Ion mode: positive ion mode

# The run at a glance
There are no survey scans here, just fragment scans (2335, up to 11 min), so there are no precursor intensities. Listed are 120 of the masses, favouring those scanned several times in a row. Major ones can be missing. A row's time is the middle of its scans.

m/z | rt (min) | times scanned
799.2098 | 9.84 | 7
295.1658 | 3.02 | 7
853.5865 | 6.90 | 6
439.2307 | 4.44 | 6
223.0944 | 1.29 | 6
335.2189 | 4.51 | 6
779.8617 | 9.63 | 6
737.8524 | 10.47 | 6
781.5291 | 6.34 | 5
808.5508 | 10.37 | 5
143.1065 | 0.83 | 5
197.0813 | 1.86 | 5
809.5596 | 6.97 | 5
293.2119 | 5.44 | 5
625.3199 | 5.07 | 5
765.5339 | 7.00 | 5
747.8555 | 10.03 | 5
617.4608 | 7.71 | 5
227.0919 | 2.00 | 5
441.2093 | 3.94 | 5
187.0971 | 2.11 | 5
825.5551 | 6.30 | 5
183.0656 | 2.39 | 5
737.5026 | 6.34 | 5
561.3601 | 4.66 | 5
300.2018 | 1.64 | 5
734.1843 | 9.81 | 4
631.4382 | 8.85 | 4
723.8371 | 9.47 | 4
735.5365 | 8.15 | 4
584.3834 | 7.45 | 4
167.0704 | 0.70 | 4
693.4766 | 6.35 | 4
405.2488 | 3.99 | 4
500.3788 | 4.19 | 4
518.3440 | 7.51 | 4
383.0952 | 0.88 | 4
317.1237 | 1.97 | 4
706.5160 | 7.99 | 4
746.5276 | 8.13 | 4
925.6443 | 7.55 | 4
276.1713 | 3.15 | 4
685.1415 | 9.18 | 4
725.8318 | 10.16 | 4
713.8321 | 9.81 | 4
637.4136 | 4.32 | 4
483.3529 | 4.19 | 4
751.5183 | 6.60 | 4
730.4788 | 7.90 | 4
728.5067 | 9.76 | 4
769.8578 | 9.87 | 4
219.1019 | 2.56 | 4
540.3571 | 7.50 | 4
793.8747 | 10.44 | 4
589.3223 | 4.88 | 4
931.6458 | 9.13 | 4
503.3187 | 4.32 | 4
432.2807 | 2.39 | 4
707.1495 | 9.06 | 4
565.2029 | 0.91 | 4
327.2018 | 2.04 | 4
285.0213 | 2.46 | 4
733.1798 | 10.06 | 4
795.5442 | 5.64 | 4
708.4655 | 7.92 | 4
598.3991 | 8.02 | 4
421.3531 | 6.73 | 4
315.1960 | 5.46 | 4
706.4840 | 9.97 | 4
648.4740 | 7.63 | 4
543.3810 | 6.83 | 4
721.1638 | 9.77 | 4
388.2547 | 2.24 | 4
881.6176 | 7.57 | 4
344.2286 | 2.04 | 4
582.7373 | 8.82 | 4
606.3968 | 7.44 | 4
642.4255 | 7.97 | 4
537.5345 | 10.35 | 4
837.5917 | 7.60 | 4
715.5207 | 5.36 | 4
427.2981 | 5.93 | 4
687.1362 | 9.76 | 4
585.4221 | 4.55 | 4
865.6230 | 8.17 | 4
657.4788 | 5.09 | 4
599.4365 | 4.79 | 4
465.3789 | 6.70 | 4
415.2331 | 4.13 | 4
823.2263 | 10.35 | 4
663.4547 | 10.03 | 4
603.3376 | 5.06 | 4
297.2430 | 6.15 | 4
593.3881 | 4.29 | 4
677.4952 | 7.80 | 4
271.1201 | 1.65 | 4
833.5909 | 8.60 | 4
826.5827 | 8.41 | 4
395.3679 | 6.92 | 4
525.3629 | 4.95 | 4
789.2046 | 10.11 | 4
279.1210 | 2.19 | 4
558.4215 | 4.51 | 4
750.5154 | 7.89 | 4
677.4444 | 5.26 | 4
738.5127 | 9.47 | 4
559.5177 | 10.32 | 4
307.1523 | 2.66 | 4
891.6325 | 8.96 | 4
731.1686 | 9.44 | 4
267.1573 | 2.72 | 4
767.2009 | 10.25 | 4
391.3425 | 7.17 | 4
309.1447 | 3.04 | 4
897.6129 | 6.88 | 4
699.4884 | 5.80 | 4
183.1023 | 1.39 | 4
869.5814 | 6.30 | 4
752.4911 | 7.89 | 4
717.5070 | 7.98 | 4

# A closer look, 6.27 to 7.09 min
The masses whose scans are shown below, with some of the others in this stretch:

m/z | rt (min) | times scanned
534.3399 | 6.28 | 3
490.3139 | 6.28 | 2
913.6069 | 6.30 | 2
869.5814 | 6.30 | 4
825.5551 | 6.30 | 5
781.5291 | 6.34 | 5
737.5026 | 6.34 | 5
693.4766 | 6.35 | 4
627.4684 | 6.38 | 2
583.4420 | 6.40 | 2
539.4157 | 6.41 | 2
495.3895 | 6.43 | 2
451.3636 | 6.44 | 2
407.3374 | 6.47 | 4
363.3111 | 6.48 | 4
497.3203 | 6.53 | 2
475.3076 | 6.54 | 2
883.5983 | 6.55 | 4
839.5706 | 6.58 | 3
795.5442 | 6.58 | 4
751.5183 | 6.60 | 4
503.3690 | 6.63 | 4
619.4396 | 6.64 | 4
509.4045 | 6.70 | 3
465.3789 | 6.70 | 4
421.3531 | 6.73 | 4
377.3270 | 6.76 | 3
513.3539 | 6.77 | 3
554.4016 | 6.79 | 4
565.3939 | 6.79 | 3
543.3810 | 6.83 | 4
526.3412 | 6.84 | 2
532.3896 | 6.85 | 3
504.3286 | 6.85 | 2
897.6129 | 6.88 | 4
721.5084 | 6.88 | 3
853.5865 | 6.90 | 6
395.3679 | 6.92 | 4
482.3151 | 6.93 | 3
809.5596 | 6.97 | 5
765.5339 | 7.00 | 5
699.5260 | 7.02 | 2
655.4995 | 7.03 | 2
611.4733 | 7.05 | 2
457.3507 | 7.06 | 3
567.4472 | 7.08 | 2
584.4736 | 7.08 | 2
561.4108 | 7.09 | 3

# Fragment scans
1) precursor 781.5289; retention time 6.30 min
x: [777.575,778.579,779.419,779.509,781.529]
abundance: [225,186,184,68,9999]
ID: Tentative composition C38H78NaO14+. Another ion of the same compound would help confirm this.

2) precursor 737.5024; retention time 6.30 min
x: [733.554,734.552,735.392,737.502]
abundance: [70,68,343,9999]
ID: Composition C36H74NaO13+; not identified further. Another ion of the same compound would help confirm this.

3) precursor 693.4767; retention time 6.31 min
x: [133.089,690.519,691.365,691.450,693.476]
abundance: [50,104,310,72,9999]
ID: Tentative composition C34H70NaO12+. Another ion of the same compound would help confirm this.

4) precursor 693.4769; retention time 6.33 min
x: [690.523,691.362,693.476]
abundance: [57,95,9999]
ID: Tentative composition C34H70NaO12+. Another ion of the same compound would help confirm this.

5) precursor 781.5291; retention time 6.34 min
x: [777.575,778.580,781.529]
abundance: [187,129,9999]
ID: Tentative composition C38H78NaO14+. Another ion of the same compound would help confirm this.

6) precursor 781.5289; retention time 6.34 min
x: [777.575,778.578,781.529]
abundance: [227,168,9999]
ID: Tentative composition C38H78NaO14+. Another ion of the same compound would help confirm this.

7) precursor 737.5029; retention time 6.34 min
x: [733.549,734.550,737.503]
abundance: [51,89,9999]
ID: Tentative composition C36H74NaO13+. A better scan would help confirm this.

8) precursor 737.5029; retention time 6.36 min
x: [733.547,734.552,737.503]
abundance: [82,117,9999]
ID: Tentative composition C36H74NaO13+. A better scan would help confirm this.

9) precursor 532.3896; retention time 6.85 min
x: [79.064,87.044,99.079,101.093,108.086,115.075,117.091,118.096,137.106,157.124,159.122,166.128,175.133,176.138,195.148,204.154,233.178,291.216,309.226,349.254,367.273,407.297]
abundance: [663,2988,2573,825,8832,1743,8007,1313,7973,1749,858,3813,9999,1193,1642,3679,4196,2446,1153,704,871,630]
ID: By mass alone: 117.091 C6H13O2+, 115.075 C6H11O2+, 87.044 C4H7O2+.

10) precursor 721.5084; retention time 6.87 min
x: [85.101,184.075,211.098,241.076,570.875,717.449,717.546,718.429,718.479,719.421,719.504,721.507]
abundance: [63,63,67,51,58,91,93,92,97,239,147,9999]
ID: Tentative composition C36H74NaO12+. Another ion of the same compound would help confirm this.

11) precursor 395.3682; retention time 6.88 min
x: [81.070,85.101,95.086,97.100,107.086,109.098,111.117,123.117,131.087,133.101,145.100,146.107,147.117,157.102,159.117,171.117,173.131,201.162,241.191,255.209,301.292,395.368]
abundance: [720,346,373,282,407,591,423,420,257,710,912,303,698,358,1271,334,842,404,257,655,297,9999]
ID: Tentative composition C29H47+.
Structure candidates, most likely first: Ikshusterol, CCC(CCC(C)C1CCC2C3C(O)C=C4CC(O)CCC4(C)C3CCC12C)C(C)C as [M+H-2H2O]+, p=19% | Stigmast-4-ene-3,6-diol, CCC(CCC(C)C1CCC2C3CC(O)C4=CC(O)CCC4(C)C3CCC12C)C(C)C as [M+H-2H2O]+, p=4% | CCC(CCC(C)C1CCC2C3C=CC4=CC=CCC4(C)C3CCC12C)C(C)C as [M+H]+, p=4% | none of these, p=73%
Annotated peaks: m/z 81.070 C6H9+ | m/z 85.101 C6H13+ | m/z 95.086 C7H11+ | m/z 97.100 C7H13+ | m/z 107.086 C8H11+ | m/z 111.117 C8H15+ | m/z 123.117 C9H15+ | m/z 133.101 C10H13+ | m/z 147.117 C11H15+ | m/z 157.102 C12H13+ | m/z 159.117 C12H15+ | m/z 171.117 C13H15+ | m/z 395.368 precursor

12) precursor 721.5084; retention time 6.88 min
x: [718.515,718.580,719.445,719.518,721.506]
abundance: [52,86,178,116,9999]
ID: Tentative composition C36H74NaO12+. Another ion of the same compound would help confirm this.

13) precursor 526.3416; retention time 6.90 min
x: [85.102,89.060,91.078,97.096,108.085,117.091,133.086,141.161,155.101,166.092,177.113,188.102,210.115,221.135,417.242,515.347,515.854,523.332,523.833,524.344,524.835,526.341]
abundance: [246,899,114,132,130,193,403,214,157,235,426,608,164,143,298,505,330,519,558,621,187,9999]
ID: By mass alone: 133.086 C6H13O3+, 117.091 C6H13O2+, 89.060 C4H9O2+. Possible markers: 133.086 (polyethylene glycol unit), 89.060 (polyethylene glycol unit).

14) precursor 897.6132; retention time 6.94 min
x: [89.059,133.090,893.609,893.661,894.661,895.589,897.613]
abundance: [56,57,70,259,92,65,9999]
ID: Tentative composition C44H90NaO16+. Another ion of the same compound would help confirm this.

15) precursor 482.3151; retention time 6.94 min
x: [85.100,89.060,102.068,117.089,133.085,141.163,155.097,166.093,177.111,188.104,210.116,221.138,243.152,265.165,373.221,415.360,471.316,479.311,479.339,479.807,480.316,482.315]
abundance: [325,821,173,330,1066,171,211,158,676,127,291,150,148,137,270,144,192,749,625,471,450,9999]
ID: By mass alone: 89.060 C4H9O2+. Possible markers: 89.060 (polyethylene glycol unit).

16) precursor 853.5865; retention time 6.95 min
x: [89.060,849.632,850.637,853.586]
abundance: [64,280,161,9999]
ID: Tentative composition C42H86NaO15+. Another ion of the same compound would help confirm this.

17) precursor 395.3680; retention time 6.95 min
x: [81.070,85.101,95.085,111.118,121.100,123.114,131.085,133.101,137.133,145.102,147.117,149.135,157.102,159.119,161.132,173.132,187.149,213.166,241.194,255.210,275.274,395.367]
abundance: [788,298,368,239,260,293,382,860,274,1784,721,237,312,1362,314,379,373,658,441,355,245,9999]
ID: Tentative composition C29H47+. Likely class: Steroids and steroid derivatives.
Structure candidates, most likely first: Ikshusterol, CCC(CCC(C)C1CCC2C3C(O)C=C4CC(O)CCC4(C)C3CCC12C)C(C)C as [M+H-2H2O]+, p=19% | Stigmast-4-ene-3,6-diol, CCC(CCC(C)C1CCC2C3CC(O)C4=CC(O)CCC4(C)C3CCC12C)C(C)C as [M+H-2H2O]+, p=4% | CCC(CCC(C)C1CCC2C3C=CC4=CC=CCC4(C)C3CCC12C)C(C)C as [M+H]+, p=4% | none of these, p=73%
Annotated peaks: m/z 81.070 C6H9+ | m/z 85.101 C6H13+ | m/z 95.085 C7H11+ | m/z 111.118 C8H15+ | m/z 131.085 C10H11+ | m/z 133.101 C10H13+ | m/z 137.133 C10H17+ | m/z 145.102 C11H13+ | m/z 147.117 C11H15+ | m/z 157.102 C12H13+ | m/z 161.132 C12H17+ | m/z 173.132 C13H17+ | m/z 241.194 C18H25+ | m/z 255.210 C19H27+ | m/z 275.274 C20H35+ | m/z 395.367 precursor

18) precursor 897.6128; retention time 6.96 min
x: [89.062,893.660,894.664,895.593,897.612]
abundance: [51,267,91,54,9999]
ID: Tentative composition C44H90NaO16+. Another ion of the same compound would help confirm this.

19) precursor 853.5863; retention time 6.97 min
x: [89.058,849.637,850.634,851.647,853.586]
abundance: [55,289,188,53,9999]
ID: Tentative composition C42H86NaO15+. Another ion of the same compound would help confirm this.

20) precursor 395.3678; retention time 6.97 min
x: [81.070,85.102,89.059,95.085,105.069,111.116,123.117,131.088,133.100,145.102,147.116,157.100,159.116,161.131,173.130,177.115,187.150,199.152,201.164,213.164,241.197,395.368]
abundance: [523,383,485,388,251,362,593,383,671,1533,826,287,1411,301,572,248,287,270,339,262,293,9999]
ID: Composition C29H47+; not identified further. A better scan would help confirm this.

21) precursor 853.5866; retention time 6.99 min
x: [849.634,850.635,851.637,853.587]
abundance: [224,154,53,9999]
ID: Tentative composition C42H86NaO15+. Another ion of the same compound would help confirm this.

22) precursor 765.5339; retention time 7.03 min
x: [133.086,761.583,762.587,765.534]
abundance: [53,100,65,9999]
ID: Composition C38H78NaO13+; not identified further. Another ion of the same compound would help confirm this.

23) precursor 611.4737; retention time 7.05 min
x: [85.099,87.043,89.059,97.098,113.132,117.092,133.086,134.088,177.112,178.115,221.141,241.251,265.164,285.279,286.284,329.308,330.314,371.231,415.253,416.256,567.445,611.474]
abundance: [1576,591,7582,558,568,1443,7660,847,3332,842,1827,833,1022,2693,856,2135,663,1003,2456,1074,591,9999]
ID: [M+H]+ of C32H66O10; probably CCCCCCCCCCCCCCOCCOCCOCCOCCOCCOCCOCCOCCOCCO or a near isomer. Likely class: Organooxygen compounds.
Annotated peaks: m/z 89.059 C4H9O2+ | m/z 113.132 C8H17+ | m/z 117.092 C6H13O2+ | m/z 133.086 C6H13O3+ | m/z 177.112 C8H17O4+ | m/z 265.164 C12H25O6+ | m/z 285.279 C18H37O2+ | m/z 415.253 C18H39O10+ | m/z 567.445 C30H63O9+ (loss of C2H4O) | m/z 611.474 precursor

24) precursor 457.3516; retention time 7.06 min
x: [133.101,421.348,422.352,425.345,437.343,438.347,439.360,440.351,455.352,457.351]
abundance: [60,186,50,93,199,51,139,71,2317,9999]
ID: Tentative composition C24H50NaO6+. Another ion of the same compound would help confirm this.

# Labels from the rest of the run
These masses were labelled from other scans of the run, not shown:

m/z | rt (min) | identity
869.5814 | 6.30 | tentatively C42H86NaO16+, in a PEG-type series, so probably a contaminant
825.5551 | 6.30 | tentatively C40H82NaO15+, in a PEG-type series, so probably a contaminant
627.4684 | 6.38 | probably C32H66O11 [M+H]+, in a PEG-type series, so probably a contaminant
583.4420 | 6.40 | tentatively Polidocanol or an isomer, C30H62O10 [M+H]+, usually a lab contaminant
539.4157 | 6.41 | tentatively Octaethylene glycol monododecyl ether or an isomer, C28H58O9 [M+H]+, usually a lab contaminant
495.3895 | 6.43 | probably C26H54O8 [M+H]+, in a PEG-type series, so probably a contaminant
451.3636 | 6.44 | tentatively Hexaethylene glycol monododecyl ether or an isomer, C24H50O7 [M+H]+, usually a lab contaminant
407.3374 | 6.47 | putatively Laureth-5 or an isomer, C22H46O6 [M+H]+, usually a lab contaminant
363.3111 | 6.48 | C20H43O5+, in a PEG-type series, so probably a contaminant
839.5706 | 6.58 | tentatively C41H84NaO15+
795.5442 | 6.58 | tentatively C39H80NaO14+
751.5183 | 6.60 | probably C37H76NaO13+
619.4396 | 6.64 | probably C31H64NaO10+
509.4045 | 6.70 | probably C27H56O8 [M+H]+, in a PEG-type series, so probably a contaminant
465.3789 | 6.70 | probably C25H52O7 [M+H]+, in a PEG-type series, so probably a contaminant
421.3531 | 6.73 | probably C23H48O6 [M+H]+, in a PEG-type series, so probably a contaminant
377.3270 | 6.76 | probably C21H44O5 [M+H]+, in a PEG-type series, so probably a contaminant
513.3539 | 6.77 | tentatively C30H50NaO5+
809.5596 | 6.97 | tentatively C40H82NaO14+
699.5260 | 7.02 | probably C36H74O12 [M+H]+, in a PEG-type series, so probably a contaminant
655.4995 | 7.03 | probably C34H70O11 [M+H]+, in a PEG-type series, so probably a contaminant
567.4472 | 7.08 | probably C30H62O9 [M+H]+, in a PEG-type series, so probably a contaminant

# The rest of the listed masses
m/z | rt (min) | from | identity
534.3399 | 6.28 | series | probably a PEG-type polymer or detergent, one of a series 44.026 Da apart in neutral mass
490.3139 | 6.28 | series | probably a PEG-type polymer or detergent, one of a series 44.026 Da apart in neutral mass
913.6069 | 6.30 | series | probably a PEG-type polymer or detergent, one of a series 44.026 Da apart in neutral mass
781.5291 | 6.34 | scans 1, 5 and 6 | tentatively C38H78NaO14+, in a PEG-type series, so probably a contaminant
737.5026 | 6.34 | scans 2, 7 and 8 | probably C36H74NaO13+, in a PEG-type series, so probably a contaminant
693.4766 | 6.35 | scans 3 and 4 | tentatively C34H70NaO12+, in a PEG-type series, so probably a contaminant
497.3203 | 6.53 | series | probably a PEG-type polymer or detergent, one of a series 44.026 Da apart in neutral mass
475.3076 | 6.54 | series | probably a PEG-type polymer or detergent, one of a series 44.026 Da apart in neutral mass
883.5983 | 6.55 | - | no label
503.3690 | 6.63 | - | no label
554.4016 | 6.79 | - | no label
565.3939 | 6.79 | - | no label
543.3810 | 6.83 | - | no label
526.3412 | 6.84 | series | probably a PEG-type polymer or detergent, one of a series 44.026 Da apart in neutral mass
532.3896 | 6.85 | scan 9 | no label
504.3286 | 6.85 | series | probably a PEG-type polymer or detergent, one of a series 44.026 Da apart in neutral mass
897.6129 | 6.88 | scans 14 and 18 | tentatively C44H90NaO16+
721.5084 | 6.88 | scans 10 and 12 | tentatively C36H74NaO12+
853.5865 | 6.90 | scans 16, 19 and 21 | tentatively C42H86NaO15+
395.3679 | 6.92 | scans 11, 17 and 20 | tentatively C29H47+
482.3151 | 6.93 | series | probably a PEG-type polymer or detergent, one of a series 44.026 Da apart in neutral mass
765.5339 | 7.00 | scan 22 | probably C38H78NaO13+
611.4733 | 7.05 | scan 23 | likely CCCCCCCCCCCCCCOCCOCCOCCOCCOCCOCCOCCOCCOCCO or an isomer, C32H66O10 [M+H]+, usually a lab contaminant
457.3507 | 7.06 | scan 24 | tentatively C24H50NaO6+
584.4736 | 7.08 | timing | probably [M+NH4]+ of the molecule that gives 567.4472 (C30H62O9), in a PEG-type series, so probably a contaminant
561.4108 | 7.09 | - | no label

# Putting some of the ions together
- At 7.08 min, 2 masses probably come from one molecule, C30H62O9, in a PEG-type series, so probably a contaminant: 567.4472 [M+H]+ and 584.4736 [M+NH4]+.